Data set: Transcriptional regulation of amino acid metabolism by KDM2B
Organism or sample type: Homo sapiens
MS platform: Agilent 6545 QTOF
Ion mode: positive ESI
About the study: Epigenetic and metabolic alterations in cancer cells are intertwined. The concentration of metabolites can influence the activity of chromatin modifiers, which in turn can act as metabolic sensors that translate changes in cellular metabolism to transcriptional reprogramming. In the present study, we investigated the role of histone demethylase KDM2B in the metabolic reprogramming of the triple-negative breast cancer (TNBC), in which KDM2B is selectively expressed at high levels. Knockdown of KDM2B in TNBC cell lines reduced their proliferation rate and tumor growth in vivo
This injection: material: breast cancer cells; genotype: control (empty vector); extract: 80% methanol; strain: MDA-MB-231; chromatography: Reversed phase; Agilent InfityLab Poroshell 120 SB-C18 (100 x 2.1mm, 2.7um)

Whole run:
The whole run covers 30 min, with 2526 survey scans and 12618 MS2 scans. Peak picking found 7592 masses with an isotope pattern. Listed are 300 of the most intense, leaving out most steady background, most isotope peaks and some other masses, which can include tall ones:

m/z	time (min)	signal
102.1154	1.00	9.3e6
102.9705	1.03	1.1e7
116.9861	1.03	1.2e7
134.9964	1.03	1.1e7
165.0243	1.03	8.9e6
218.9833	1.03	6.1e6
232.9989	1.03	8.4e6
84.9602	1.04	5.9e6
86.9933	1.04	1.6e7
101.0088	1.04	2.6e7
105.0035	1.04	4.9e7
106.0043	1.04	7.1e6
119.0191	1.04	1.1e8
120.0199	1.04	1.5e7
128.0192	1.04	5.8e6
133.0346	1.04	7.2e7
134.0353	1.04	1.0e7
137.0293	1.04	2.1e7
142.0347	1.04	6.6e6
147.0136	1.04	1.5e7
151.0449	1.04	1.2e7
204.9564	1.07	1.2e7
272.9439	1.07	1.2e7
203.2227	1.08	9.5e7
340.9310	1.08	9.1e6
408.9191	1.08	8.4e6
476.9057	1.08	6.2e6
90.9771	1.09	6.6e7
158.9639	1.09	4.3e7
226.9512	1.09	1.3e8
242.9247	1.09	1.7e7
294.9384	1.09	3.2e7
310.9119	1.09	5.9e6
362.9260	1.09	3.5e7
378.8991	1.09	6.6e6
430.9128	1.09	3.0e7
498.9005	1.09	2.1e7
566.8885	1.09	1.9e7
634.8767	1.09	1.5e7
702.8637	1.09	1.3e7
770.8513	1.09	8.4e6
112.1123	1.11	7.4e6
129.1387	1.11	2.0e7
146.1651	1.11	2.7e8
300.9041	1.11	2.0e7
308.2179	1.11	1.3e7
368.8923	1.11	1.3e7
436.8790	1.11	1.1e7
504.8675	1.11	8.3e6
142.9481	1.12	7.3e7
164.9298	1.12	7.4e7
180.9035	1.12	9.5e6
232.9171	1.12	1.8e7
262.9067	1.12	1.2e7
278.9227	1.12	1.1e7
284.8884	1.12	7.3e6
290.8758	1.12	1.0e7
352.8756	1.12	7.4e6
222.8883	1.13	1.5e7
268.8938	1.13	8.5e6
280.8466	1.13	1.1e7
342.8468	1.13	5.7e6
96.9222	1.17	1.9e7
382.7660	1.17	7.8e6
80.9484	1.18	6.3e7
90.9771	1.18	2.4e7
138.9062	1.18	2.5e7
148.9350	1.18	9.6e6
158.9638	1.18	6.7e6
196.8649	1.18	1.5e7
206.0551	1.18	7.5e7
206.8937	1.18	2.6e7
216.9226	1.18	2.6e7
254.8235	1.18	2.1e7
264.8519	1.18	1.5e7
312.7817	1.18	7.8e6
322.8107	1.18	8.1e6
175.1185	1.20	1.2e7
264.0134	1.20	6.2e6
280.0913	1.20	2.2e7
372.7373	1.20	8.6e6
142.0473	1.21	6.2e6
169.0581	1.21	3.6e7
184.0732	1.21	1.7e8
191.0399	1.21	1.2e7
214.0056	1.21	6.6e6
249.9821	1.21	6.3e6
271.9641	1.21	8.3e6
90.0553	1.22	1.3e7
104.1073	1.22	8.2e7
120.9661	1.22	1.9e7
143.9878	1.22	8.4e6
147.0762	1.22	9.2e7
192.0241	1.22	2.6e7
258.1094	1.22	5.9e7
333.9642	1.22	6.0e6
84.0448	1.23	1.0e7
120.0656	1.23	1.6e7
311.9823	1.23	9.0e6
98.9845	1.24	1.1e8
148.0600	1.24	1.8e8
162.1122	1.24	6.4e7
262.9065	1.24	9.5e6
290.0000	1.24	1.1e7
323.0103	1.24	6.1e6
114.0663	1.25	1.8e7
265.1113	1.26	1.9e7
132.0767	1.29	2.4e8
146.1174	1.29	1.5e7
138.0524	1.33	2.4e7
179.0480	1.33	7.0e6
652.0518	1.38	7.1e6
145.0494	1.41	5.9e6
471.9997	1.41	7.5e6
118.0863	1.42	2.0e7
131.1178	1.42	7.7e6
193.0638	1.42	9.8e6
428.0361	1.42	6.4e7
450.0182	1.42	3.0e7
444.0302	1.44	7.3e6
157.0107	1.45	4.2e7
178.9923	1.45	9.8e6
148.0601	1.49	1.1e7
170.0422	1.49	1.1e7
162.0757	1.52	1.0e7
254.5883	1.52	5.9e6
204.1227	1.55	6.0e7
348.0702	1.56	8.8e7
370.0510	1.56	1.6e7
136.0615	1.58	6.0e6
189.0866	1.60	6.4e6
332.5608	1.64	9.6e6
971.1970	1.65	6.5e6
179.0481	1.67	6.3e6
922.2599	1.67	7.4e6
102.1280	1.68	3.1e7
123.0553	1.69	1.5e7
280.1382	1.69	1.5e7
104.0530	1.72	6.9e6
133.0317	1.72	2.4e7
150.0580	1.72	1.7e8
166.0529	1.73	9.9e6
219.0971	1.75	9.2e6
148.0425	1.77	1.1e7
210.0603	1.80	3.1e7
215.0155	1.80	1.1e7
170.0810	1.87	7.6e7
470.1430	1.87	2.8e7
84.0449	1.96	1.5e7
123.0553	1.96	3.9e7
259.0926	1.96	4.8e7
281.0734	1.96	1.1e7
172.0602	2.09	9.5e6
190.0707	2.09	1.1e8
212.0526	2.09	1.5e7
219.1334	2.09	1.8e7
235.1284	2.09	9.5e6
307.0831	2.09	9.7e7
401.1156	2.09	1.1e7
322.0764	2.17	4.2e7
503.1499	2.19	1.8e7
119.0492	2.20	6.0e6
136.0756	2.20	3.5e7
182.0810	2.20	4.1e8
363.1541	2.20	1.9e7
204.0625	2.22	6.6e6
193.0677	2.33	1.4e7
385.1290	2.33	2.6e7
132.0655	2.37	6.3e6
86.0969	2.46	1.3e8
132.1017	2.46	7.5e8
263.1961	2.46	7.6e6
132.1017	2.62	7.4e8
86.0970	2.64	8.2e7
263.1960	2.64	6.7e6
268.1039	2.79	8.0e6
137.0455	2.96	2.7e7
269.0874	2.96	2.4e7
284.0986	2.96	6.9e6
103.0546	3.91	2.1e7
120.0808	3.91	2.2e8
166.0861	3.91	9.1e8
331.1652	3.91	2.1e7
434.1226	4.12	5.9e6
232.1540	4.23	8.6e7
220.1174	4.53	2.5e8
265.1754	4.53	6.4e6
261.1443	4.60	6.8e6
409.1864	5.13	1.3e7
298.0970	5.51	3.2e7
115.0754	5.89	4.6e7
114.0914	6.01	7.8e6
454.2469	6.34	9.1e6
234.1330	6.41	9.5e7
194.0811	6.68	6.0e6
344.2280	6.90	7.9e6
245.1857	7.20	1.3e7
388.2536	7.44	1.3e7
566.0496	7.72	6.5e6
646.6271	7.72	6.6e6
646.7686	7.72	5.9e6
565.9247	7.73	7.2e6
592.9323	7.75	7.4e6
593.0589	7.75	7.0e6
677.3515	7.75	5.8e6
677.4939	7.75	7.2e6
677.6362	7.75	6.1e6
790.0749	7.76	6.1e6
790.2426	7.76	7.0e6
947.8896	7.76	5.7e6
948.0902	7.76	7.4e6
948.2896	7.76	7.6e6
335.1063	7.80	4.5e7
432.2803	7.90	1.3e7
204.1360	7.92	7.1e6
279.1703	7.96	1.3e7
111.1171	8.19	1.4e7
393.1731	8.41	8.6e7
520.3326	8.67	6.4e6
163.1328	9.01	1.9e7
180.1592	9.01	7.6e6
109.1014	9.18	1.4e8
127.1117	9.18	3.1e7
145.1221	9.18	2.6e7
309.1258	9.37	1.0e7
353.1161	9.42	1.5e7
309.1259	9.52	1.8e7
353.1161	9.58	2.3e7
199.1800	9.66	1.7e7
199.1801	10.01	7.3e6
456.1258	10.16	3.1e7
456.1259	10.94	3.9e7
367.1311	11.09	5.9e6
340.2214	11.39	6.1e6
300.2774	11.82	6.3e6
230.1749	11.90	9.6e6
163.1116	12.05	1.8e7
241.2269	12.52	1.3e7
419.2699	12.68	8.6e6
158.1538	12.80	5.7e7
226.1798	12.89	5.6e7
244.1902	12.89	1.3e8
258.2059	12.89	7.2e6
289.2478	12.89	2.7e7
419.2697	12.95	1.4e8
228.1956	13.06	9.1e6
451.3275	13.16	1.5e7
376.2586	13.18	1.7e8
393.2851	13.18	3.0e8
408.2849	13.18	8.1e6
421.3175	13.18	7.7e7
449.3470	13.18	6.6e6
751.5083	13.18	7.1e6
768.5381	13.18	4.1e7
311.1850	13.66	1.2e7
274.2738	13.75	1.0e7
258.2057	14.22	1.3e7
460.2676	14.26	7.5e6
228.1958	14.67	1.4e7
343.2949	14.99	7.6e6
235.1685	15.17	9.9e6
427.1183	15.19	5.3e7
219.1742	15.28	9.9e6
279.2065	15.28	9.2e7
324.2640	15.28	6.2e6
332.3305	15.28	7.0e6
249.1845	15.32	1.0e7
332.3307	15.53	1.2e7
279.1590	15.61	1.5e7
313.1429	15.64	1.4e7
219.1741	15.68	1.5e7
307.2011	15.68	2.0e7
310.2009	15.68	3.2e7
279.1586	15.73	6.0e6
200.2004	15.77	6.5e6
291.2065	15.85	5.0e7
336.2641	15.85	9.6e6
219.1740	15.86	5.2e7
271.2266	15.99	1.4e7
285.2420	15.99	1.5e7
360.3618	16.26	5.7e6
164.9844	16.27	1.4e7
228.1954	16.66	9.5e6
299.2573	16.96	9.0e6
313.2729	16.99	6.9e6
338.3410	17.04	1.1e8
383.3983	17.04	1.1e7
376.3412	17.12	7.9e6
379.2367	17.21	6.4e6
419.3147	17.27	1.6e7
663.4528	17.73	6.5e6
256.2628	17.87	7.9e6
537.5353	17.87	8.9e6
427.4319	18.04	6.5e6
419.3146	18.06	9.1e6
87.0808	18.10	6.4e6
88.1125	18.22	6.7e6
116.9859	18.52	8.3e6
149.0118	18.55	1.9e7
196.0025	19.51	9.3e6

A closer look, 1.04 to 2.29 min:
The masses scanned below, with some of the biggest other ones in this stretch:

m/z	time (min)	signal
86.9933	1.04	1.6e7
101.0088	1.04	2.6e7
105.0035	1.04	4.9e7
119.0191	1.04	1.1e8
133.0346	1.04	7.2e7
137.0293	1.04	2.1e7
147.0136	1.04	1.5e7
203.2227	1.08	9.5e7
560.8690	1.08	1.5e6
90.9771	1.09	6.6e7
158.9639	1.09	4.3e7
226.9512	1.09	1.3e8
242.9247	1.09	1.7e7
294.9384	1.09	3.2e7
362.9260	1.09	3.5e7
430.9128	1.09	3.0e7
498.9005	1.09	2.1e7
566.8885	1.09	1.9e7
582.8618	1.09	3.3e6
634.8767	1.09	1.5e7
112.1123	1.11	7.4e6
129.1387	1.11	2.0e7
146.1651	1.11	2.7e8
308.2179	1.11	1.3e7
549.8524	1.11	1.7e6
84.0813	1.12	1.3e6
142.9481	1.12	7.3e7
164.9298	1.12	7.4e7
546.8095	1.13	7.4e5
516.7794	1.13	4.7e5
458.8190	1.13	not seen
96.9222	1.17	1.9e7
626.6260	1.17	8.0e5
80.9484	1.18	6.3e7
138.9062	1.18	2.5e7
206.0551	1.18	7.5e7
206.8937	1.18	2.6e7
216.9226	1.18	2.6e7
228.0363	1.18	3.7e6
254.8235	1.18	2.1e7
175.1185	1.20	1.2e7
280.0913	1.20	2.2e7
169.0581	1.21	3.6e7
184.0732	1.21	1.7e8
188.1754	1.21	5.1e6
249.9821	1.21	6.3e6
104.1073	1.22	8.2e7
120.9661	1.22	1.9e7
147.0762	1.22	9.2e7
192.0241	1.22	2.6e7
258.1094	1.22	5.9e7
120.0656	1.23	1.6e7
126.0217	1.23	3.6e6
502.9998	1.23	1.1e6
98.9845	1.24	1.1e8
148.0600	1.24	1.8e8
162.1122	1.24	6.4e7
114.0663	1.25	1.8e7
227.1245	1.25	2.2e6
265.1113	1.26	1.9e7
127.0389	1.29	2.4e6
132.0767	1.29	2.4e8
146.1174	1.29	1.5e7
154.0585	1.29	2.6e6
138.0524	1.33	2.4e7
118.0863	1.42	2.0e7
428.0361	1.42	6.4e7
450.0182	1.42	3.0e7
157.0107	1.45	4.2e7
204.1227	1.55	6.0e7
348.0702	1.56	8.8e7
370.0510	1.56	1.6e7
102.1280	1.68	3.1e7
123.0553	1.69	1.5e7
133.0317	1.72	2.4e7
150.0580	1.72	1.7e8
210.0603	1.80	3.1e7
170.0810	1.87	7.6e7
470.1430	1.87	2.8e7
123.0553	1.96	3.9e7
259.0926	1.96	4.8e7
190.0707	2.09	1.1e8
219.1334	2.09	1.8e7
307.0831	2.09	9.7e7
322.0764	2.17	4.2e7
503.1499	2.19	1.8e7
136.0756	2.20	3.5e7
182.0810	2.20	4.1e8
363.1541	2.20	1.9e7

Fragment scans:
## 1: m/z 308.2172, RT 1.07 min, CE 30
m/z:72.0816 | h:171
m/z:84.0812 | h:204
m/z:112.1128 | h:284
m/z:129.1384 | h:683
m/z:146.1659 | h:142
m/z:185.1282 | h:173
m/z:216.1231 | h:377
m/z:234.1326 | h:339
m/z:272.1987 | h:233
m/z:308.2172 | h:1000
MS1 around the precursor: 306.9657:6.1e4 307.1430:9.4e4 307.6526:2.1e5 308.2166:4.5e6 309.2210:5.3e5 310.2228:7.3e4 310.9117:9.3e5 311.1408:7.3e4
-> C13H30N3O5+; most likely C13H29N3O5 as [M+H]+. No structure assigned. Estimated probability 0.95. Likely class: Organooxygen compounds.
Peak assignments: 308.2172 C13H30N3O5+ (precursor); 272.1987 C13H26N3O3+; 216.1231 C10H18NO4+; 146.1659 C7H20N3+; 129.1384 C7H17N2+; 112.1128 C7H14N+; 84.0812 C5H10N+; 72.0816 C4H10N+

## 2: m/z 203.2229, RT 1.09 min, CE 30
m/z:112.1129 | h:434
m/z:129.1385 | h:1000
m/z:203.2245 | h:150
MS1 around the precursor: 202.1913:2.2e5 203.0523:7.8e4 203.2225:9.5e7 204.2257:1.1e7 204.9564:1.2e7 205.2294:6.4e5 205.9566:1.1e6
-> Spermine, C10H26N4, [M+H]+, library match (level 2). SMILES C(CN)CNCCCCNCCCN. (Organic nitrogen compounds > Organonitrogen compounds).
Peak assignments: 203.2245 C10H27N4+ (precursor); 129.1385 C7H17N2+ from *CCCCNCCCN

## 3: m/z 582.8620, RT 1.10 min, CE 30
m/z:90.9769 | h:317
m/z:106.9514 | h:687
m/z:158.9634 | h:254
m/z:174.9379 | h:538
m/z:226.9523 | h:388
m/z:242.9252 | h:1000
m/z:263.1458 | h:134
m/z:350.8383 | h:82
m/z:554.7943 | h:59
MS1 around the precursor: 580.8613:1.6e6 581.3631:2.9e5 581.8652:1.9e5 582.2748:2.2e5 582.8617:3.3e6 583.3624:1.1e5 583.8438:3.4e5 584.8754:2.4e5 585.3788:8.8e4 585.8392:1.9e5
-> Likely inorganic or metal-containing ion. Estimated probability 0.80.

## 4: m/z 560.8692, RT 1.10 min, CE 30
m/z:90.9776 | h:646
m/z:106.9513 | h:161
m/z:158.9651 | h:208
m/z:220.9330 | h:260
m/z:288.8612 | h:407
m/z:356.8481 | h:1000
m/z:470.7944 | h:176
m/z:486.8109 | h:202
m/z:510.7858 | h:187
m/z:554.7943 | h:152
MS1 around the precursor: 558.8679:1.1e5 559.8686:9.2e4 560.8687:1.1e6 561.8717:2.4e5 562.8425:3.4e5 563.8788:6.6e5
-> Likely inorganic or metal-containing ion. Estimated probability 0.80.

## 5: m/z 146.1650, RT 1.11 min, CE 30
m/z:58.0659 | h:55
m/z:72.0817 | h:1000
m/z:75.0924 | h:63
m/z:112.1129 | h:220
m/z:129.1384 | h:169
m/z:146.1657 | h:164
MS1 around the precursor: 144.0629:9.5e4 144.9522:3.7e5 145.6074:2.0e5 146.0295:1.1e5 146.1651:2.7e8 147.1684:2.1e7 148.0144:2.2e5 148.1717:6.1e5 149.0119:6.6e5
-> The ion is C7H20N3+. Estimated probability 1.00. Likely class: Organonitrogen compounds.
Peak assignments: 146.1657 C7H20N3+ (precursor); 129.1384 C7H17N2+; 75.0924 C3H11N2+; 72.0817 C4H10N+; 58.0659 C3H8N+

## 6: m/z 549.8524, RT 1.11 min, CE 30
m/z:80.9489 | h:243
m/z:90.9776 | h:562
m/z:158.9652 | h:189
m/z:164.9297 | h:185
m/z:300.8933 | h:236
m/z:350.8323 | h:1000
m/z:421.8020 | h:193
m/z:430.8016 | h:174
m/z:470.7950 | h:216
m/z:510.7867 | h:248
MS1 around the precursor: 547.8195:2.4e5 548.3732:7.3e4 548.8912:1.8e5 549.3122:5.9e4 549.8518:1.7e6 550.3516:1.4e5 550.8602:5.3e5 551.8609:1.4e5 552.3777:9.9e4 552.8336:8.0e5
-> Likely inorganic or metal-containing ion. Estimated probability 0.80.

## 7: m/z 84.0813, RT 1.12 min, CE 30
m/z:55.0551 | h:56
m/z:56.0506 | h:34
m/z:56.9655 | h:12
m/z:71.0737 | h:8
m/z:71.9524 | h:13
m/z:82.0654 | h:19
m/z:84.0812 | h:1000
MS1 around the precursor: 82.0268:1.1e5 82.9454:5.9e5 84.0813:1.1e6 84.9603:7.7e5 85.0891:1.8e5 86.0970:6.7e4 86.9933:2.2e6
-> Appears at about the same time as scan 1, which has this ion among its fragments, so it may be a piece broken off in the ion source. From this scan alone: The ion is C5H10N+. Estimated probability 0.91.
Structure candidates for C5H9N [M+H]+, most likely first: 1,2,3,6-Tetrahydropyridine, C1=CCNCC1, p=21%; 2-methyl-1-azabicyclo[1.1.1]pentane, CC1C2CN1C2, p=7%; 1-Piperideine, C1=NCCCC1, p=6%; other, p=66%
Peak assignments: 84.0812 C5H10N+ (precursor); 56.0506 C3H6N+; 55.0551 C4H7+

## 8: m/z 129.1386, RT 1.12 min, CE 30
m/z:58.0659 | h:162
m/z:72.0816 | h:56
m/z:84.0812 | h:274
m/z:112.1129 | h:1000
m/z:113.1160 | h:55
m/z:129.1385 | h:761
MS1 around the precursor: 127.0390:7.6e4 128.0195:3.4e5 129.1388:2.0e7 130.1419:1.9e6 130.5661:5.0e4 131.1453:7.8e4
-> Comes out with scan 2, whose fragments include this mass, so it may be a piece formed before the scan. Going by this scan only: The ion is C7H17N2+. Estimated probability 1.00. Likely class: Organonitrogen compounds. Possibly formed in the source.
Peak assignments: 129.1385 C7H17N2+ (precursor); 112.1129 C7H14N+; 84.0812 C5H10N+; 72.0816 C4H10N+; 58.0659 C3H8N+

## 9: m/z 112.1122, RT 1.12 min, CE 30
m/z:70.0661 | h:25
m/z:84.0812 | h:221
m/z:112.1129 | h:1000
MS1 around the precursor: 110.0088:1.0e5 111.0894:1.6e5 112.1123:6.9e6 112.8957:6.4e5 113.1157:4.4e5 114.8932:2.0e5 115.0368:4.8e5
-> Comes out with scan 5, and together they fit one molecule, C7H16N2, as [M+NH4]+ there and [M+H-NH3]+ here. That would make the ion C7H14N+.
Peak assignments: 112.1129 C7H14N+ (precursor); 84.0812 C5H10N+; 70.0661 C4H8N+

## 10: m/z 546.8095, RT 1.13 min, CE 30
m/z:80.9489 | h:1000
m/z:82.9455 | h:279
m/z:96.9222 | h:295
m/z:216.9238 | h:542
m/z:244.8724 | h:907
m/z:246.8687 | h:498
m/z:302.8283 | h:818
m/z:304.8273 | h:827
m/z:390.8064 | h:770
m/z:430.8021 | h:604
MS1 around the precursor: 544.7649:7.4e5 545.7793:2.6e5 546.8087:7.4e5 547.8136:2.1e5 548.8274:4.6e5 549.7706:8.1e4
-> Likely inorganic or metal-containing ion. Estimated probability 0.80.

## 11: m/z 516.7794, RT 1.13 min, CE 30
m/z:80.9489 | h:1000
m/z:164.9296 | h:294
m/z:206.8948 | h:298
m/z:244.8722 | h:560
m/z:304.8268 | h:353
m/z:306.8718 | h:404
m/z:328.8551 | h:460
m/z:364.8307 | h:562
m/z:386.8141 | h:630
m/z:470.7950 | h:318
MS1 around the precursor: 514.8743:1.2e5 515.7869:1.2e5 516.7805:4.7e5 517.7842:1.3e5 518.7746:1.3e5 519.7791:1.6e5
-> Likely inorganic or metal-containing ion. Estimated probability 0.65.

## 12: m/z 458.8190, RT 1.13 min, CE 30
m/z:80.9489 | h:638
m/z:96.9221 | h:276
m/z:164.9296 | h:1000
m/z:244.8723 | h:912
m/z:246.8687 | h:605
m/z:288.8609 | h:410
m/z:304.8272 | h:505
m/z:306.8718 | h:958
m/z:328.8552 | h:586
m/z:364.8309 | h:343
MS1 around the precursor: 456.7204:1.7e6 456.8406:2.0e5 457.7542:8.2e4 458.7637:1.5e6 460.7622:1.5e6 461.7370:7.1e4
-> Likely inorganic or metal-containing ion. Estimated probability 0.80.

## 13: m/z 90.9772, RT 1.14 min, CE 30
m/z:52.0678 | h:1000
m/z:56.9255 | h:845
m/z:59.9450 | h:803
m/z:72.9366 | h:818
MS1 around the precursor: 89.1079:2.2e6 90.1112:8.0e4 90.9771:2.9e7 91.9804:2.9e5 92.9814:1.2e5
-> Likely salt cluster ion. Estimated probability 0.65.

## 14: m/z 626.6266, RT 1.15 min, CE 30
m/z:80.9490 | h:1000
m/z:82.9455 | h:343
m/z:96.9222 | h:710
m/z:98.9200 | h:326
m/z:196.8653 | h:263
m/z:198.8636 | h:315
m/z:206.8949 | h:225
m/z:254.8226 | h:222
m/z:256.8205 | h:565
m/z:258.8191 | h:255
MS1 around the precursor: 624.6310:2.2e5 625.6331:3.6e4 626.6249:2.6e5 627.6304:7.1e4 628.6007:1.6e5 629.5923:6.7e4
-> Likely inorganic or metal-containing ion. Estimated probability 0.65.

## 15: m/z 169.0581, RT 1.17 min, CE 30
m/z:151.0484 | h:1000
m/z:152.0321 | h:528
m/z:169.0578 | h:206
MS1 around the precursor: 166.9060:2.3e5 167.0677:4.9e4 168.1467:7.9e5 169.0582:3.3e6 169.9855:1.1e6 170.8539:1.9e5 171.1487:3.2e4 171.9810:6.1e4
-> Glutamine, NC(=O)CCC(N)C(=O)O; C5H10N2O3, [M+Na]+. No standard was run. Estimated probability 0.94. Likely class: Carboxylic acids and derivatives.
Structure candidates for C5H10N2O3 [M+Na]+, most likely first: Glutamine, NC(=O)CCC(N)C(=O)O, p=94%; other, p=6%
Peak assignments: 169.0578 C5H10N2NaO3+ (precursor); 152.0321 C5H7NNaO3+; 151.0484 C5H8N2NaO2+

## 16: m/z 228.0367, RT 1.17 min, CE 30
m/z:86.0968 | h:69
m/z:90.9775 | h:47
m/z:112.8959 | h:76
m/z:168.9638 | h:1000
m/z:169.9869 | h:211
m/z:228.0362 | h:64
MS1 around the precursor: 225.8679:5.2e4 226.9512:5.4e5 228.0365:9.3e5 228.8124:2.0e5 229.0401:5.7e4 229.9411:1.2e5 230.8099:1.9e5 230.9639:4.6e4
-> Likely inorganic or metal-containing ion. Estimated probability 0.80.

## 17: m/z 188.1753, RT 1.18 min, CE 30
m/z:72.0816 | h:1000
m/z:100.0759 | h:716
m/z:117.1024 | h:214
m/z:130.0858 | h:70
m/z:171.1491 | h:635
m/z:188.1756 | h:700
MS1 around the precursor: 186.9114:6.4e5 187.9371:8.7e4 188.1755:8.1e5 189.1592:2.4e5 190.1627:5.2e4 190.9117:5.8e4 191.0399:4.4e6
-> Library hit: N1-Acetylspermidine; C9H21N3O; [M+H]+; CC(=O)NCCCNCCCCN. (Organic acids and derivatives > Carboximidic acids and derivatives).
Peak assignments: 188.1756 C9H22N3O+ (precursor); 171.1491 C9H19N2O+; 117.1024 C5H13N2O+ from *NCCCNC(C)=O; 100.0759 C5H10NO+ from *CCCNC(C)=O; 72.0816 C4H10N+ from *CCCCN

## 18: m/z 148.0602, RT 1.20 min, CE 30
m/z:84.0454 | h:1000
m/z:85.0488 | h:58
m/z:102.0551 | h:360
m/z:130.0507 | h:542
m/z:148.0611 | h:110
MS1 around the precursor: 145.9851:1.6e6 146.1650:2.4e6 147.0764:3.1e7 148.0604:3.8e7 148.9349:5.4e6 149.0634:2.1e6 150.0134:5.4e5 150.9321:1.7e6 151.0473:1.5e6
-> [M+H]+ of glutamic acid (C5H9NO4); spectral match. NC(CCC(=O)O)C(=O)O. (Organic acids and derivatives > Carboxylic acids and derivatives).
Peak assignments: 148.0611 C5H10NO4+ (precursor); 130.0507 C5H8NO3+; 102.0551 C4H8NO2+; 84.0454 C4H6NO+

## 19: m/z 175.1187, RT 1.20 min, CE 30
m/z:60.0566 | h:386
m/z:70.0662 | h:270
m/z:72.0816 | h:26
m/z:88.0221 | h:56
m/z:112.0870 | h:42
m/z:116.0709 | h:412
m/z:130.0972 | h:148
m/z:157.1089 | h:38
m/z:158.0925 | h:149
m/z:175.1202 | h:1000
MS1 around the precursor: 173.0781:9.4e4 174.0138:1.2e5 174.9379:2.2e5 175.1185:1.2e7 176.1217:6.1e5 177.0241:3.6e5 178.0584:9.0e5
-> Arginine, C6H14N4O2, [M+H]+, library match (level 2). SMILES N=C(N)NCCCC(N)C(=O)O. (Organic acids and derivatives > Carboxylic acids and derivatives).
Peak assignments: 175.1202 C6H15N4O2+ (precursor); 158.0925 C6H12N3O2+; 157.1089 C6H13N4O+; 130.0972 C5H12N3O+; 116.0709 C5H10NO2+ from *CCCC(N)C(=O)O; 112.0870 C5H10N3+; 72.0816 C4H10N+; 70.0662 C4H8N+

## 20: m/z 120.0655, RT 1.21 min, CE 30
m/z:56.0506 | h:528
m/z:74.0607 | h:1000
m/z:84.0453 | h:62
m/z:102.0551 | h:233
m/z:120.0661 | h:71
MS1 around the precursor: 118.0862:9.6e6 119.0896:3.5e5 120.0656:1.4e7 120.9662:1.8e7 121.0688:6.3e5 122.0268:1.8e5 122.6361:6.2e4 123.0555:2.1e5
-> C4H10NO3+; most likely C4H9NO3 as [M+H]+. No structure assigned. Estimated probability 1.00. Likely class: Carboxylic acids and derivatives.
Structure candidates for C4H9NO3 [M+H]+, most likely first: threonine, CC(O)C(N)C(=O)O, p=16%; other, p=84%
Peak assignments: 120.0661 C4H10NO3+ (precursor); 102.0551 C4H8NO2+; 84.0453 C4H6NO+; 74.0607 C3H8NO+; 56.0506 C3H6N+

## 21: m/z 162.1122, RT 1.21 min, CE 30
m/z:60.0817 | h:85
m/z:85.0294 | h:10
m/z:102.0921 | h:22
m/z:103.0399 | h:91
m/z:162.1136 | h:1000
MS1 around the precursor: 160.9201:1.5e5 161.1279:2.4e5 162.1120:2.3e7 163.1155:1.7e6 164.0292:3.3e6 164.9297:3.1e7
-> The ion is C7H16NO3+. Estimated probability 1.00.
Peak assignments: 162.1136 C7H16NO3+ (precursor); 103.0399 C4H7O3+; 102.0921 C5H12NO+; 85.0294 C4H5O2+; 60.0817 C3H10N+

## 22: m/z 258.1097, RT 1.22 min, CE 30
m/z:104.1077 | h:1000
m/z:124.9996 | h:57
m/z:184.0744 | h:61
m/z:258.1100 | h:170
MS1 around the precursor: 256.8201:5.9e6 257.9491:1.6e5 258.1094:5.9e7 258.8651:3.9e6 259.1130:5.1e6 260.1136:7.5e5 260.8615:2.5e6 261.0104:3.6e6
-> Neutral formula C8H20NO6P ([M+H]+); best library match Glycero-3-phosphocholine, SMILES C[N+](C)(C)CCOP(=O)([O-])OCC(O)CO. Class: Lipids and lipid-like molecules / Glycerophospholipids.
Peak assignments: 258.1100 C8H21NO6P+ (precursor); 184.0744 C5H15NO4P+; 124.9996 C2H6O4P+; 104.1077 C5H14NO+

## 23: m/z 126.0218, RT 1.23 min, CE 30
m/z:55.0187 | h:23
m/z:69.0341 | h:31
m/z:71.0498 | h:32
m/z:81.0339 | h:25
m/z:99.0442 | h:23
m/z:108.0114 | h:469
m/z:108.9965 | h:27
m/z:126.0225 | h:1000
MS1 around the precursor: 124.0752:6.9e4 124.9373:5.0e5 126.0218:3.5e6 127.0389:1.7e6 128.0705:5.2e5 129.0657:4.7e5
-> Taurine, NCCS(=O)(=O)O; C2H7NO3S, [M+H]+. No standard was run. Estimated probability 0.95. Likely class: Organic sulfonic acids and derivatives.
Structure candidates for C2H7NO3S [M+H]+, most likely first: Taurine, NCCS(=O)(=O)O, p=95%; other, p=5%
Peak assignments: 126.0225 C2H8NO3S+ (precursor); 108.9965 C2H5O3S+; 108.0114 C2H6NO2S+

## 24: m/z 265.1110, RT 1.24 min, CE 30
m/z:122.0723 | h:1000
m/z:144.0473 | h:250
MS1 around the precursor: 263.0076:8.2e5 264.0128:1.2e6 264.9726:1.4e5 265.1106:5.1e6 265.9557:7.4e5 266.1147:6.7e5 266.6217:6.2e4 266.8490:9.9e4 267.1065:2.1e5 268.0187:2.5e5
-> [M]+ of C12H17N4OS, probably Thiamine, Cc1ncc(C[n+]2csc(CCO)c2C)c(N)n1. Estimated probability 0.88. Likely class: Diazines.
Structure candidates for C12H17N4OS [M]+, most likely first: Thiamine, Cc1ncc(C[n+]2csc(CCO)c2C)c(N)n1, p=88%; other, p=12%
Peak assignments: 122.0723 C6H8N3+ from *Cc1cnc(C)nc1N

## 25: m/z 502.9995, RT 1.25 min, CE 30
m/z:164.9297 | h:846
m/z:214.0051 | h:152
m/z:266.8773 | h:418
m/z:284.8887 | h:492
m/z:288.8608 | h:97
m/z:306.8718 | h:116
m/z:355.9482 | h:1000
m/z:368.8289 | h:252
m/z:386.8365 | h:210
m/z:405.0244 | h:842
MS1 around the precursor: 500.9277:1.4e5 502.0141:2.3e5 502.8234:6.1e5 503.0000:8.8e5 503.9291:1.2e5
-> Likely inorganic or metal-containing ion. Estimated probability 0.65.

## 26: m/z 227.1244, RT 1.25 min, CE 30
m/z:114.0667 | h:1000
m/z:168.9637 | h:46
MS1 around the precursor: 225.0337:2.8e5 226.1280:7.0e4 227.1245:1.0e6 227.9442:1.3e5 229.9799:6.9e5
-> The ion is C8H15N6O2+. Estimated probability 0.97.
Peak assignments: 114.0667 C4H8N3O+

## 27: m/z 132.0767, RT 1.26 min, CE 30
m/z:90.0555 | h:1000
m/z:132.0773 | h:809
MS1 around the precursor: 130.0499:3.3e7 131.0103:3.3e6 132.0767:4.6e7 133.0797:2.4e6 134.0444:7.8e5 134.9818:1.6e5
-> The ion is C4H10N3O2+. Estimated probability 1.00. Likely class: Carboxylic acids and derivatives.
Peak assignments: 132.0773 C4H10N3O2+ (precursor); 90.0555 C3H8NO2+

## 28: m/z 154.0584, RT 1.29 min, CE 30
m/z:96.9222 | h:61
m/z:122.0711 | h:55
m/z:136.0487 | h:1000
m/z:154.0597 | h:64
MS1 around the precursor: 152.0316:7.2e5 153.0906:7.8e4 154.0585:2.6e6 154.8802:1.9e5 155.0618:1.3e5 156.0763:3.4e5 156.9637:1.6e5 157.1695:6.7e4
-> [M+Na]+ of C4H9N3O2, probably Creatine, CN(CC(=O)O)C(=N)N. Estimated probability 0.78. Likely class: Carboxylic acids and derivatives.
Structure candidates for C4H9N3O2 [M+Na]+, most likely first: Creatine, CN(CC(=O)O)C(=N)N, p=78%; 2-carbamimidamidopropanoic acid, CC(NC(=N)N)C(=O)O, p=5%; other, p=17%
Peak assignments: 154.0597 C4H9N3NaO2+ (precursor); 136.0487 C4H7N3NaO+

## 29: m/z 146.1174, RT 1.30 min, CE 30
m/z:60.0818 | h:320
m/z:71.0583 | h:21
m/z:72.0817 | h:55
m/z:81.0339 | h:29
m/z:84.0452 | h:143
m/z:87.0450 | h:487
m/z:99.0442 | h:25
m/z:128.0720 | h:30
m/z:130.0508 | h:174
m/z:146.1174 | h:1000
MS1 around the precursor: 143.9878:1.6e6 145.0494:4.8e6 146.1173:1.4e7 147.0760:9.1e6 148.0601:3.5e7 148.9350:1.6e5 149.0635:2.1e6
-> The ion is C7H16NO2+. Estimated probability 1.00.
Peak assignments: 146.1174 C7H16NO2+ (precursor); 87.0450 C4H7O2+; 84.0452 C4H6NO+; 72.0817 C4H10N+; 60.0818 C3H10N+

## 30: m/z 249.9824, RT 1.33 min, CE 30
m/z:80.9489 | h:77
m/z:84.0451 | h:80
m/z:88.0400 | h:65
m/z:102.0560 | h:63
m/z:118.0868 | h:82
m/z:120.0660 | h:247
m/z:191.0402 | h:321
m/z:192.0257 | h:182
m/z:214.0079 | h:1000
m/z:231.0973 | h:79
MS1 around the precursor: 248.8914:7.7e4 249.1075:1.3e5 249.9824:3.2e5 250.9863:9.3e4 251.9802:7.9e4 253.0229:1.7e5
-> Neutral losses: HCl to 214.0079.

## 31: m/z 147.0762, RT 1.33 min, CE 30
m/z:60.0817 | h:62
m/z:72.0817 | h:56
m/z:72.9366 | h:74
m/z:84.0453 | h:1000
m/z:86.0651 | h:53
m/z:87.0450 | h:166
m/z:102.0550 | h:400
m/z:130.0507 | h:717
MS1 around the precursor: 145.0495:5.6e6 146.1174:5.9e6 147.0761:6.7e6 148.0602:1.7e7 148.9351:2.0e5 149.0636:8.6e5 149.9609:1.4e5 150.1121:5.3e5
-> Comes out with scan 15, and the two masses fit one molecule, C5H10N2O3, as [M+Na]+ there and [M+H]+ here. [M+H]+ of C5H10N2O3, probably Glutamine, NC(=O)CCC(N)C(=O)O. Estimated probability 0.90. Likely class: Carboxylic acids and derivatives.
Structure candidates for C5H10N2O3 [M+H]+, most likely first: Glutamine, NC(=O)CCC(N)C(=O)O, p=90%; other, p=10%
Peak assignments: 130.0507 C5H8NO3+; 102.0550 C4H8NO2+; 87.0450 C4H7O2+; 84.0453 C4H6NO+; 72.0817 C4H10N+; 60.0817 C3H10N+

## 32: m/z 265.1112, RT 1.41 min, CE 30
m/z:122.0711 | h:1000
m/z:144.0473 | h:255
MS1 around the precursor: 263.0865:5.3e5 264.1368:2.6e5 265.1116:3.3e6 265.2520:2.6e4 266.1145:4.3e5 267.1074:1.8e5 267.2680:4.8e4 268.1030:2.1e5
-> The ion is C12H17N4OS+. Estimated probability 1.00. Likely class: Diazines.
Peak assignments: 122.0711 C6H8N3+

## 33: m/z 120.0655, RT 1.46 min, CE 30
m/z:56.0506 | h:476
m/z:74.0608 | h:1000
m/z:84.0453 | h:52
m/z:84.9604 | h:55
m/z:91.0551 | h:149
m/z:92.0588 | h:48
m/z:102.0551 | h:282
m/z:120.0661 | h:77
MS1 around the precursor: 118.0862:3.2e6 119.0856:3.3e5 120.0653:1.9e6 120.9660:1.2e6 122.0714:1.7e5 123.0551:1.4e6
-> C4H10NO3+; most likely C4H9NO3 as [M+H]+. No structure assigned. Estimated probability 0.99. Likely class: Carboxylic acids and derivatives.
Structure candidates for C4H9NO3 [M+H]+, most likely first: threonine, CC(O)C(N)C(=O)O, p=16%; other, p=84%
Peak assignments: 120.0661 C4H10NO3+ (precursor); 102.0551 C4H8NO2+; 84.0453 C4H6NO+; 74.0608 C3H8NO+; 56.0506 C3H6N+

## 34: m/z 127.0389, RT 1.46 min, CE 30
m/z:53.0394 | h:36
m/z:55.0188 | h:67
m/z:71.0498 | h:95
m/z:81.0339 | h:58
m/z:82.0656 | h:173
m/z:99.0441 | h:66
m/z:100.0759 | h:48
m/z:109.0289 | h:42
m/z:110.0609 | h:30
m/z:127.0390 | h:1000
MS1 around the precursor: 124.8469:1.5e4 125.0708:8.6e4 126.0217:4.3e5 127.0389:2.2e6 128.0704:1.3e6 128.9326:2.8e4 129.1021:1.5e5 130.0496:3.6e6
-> Neutral losses: H2O to 109.0289, CO to 99.0441, CH2O2 to 81.0339, C2H2O3 to 53.0394. By mass alone: 109.0289 C6H5O2+, 99.0441 C5H7O2+, 81.0339 C5H5O+, 71.0498 C4H7O+.

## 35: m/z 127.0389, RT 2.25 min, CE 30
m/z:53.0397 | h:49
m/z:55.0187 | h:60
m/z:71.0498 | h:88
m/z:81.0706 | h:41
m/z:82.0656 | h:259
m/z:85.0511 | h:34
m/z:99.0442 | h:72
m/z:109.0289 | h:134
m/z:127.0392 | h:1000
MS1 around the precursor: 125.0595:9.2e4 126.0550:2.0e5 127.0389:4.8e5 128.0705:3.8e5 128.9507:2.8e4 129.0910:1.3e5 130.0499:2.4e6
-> The ion is C6H7O3+. Estimated probability 1.00. Likely class: Pyrans.
Peak assignments: 127.0392 C6H7O3+ (precursor); 109.0289 C6H5O2+; 99.0442 C5H7O2+; 71.0498 C4H7O+; 55.0187 C3H3O+; 53.0397 C4H5+

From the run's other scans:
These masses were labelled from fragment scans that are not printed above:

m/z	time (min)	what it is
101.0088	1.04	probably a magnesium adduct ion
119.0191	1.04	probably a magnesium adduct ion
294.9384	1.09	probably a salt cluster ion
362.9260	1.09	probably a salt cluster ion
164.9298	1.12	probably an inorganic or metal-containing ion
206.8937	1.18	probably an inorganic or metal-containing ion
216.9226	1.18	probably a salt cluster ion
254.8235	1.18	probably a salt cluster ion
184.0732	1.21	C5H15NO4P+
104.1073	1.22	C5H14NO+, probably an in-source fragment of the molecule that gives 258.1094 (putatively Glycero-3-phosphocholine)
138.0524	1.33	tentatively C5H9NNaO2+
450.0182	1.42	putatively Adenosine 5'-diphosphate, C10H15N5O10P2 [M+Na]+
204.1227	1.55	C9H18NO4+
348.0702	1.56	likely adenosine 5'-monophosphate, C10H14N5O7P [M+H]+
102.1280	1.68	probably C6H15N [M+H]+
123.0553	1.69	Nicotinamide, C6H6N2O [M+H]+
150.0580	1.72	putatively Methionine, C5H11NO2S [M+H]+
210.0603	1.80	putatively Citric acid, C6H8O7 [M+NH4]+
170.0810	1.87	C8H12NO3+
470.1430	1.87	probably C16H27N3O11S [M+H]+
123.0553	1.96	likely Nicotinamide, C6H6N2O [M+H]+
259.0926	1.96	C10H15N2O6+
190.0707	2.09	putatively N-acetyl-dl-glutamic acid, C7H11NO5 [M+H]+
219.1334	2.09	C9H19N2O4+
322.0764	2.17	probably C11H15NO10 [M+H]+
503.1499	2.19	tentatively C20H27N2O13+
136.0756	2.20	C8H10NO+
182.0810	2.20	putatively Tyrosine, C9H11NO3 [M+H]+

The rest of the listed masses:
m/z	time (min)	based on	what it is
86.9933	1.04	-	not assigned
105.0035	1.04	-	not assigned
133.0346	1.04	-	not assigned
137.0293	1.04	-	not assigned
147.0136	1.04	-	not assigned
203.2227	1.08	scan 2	putatively Spermine, C10H26N4 [M+H]+
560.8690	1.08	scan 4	probably an inorganic or metal-containing ion
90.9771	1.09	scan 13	probably a salt cluster ion
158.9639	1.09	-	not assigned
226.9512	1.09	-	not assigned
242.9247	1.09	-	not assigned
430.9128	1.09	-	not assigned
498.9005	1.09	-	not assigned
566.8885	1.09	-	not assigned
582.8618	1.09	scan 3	probably an inorganic or metal-containing ion
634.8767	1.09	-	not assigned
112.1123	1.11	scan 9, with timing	probably [M+H-NH3]+ of the molecule that gives 146.1651 (C7H16N2)
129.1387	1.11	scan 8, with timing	C7H17N2+, probably an in-source fragment of the molecule that gives 203.2227 (putatively Spermine)
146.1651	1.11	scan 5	C7H20N3+, which with 112.1123 fits [M+NH4]+ of C7H16N2
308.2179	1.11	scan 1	probably C13H29N3O5 [M+H]+
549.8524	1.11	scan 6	probably an inorganic or metal-containing ion
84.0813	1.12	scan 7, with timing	C5H10N+, probably an in-source fragment of the molecule that gives 308.2179 (C13H29N3O5)
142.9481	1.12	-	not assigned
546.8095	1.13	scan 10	probably an inorganic or metal-containing ion
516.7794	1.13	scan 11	probably an inorganic or metal-containing ion
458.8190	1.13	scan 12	probably an inorganic or metal-containing ion (not in the survey scan, so doubtful)
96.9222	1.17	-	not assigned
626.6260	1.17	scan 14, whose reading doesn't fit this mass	not assigned
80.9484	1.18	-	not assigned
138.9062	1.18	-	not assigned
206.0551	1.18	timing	probably [M+Na]+ of the molecule that gives 184.0732 (C5H14NO4P)
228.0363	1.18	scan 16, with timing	probably [M+2Na-H]+ of the molecule that gives 184.0732 (C5H14NO4P)
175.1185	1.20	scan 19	putatively Arginine, C6H14N4O2 [M+H]+
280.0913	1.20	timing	probably [M+Na]+ of the molecule that gives 258.1094 (putatively Glycero-3-phosphocholine)
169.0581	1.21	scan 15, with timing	probably [M+Na]+ of the molecule that gives 147.0762 (likely Glutamine)
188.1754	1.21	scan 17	putatively N1-Acetylspermidine, C9H21N3O [M+H]+
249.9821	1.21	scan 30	not assigned
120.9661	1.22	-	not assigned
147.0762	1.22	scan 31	likely Glutamine, C5H10N2O3 [M+H]+
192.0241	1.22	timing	probably [M+2Na-H]+ of the molecule that gives 148.0600 (putatively glutamic acid)
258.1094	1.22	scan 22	putatively Glycero-3-phosphocholine, C8H20NO6P [M+H]+
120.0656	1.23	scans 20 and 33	probably C4H9NO3 [M+H]+
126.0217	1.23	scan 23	Taurine, C2H7NO3S [M+H]+
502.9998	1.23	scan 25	probably an inorganic or metal-containing ion
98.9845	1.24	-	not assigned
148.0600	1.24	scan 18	putatively glutamic acid, C5H9NO4 [M+H]+
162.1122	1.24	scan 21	C7H16NO3+
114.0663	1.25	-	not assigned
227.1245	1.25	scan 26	C8H15N6O2+
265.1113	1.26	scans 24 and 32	likely Thiamine, C12H17N4OS [M]+
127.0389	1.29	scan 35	C6H7O3+
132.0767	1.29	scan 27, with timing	probably [M+H]+ of the molecule that gives 154.0585 (likely Creatine)
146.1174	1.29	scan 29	C7H16NO2+
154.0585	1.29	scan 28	likely Creatine, C4H9N3O2 [M+Na]+
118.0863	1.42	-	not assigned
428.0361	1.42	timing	probably [M+H]+ of the molecule that gives 450.0182 (putatively Adenosine 5'-diphosphate)
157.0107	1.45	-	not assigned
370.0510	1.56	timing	probably [M+Na]+ of the molecule that gives 348.0702 (likely adenosine 5'-monophosphate)
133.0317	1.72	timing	probably [M+H-NH3]+ of the molecule that gives 150.0580 (putatively Methionine)
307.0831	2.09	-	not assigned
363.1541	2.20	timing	probably [2M+H]+ of the molecule that gives 182.0810 (putatively Tyrosine)

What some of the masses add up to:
- At 1.08 min, 2 masses probably come from one molecule, putatively Spermine (C10H26N4): 203.2227 [M+H]+ and 129.1387 fragment.
- At 1.11 min, 2 masses probably come from one molecule, C13H29N3O5: 308.2179 [M+H]+ and 84.0813 fragment.
- At 1.11 min, 2 masses probably come from one molecule, C7H16N2: 146.1651 [M+NH4]+ and 112.1123 [M+H-NH3]+.
- At 1.21 min, 3 masses probably come from one molecule, C5H14NO4P: 184.0732 [M+H]+, 206.0551 [M+Na]+ and 228.0363 [M+2Na-H]+.
- At 1.22 min, 2 masses probably come from one molecule, likely Glutamine (C5H10N2O3): 147.0762 [M+H]+ and 169.0581 [M+Na]+.
- At 1.22 min, 3 masses probably come from one molecule, putatively Glycero-3-phosphocholine (C8H20NO6P): 258.1094 [M+H]+, 280.0913 [M+Na]+ and 104.1073 fragment.
- At 1.24 min, 2 masses probably come from one molecule, putatively glutamic acid (C5H9NO4): 148.0600 [M+H]+ and 192.0241 [M+2Na-H]+.
- At 1.29 min, 2 masses probably come from one molecule, likely Creatine (C4H9N3O2): 154.0585 [M+Na]+ and 132.0767 [M+H]+.
- At 1.42 min, 2 masses probably come from one molecule, putatively Adenosine 5'-diphosphate (C10H15N5O10P2): 450.0182 [M+Na]+ and 428.0361 [M+H]+.
- At 1.56 min, 2 masses probably come from one molecule, likely adenosine 5'-monophosphate (C10H14N5O7P): 348.0702 [M+H]+ and 370.0510 [M+Na]+.
- At 1.72 min, 2 masses probably come from one molecule, putatively Methionine (C5H11NO2S): 150.0580 [M+H]+ and 133.0317 [M+H-NH3]+.
- At 2.20 min, 2 masses probably come from one molecule, putatively Tyrosine (C9H11NO3): 182.0810 [M+H]+ and 363.1541 [2M+H]+.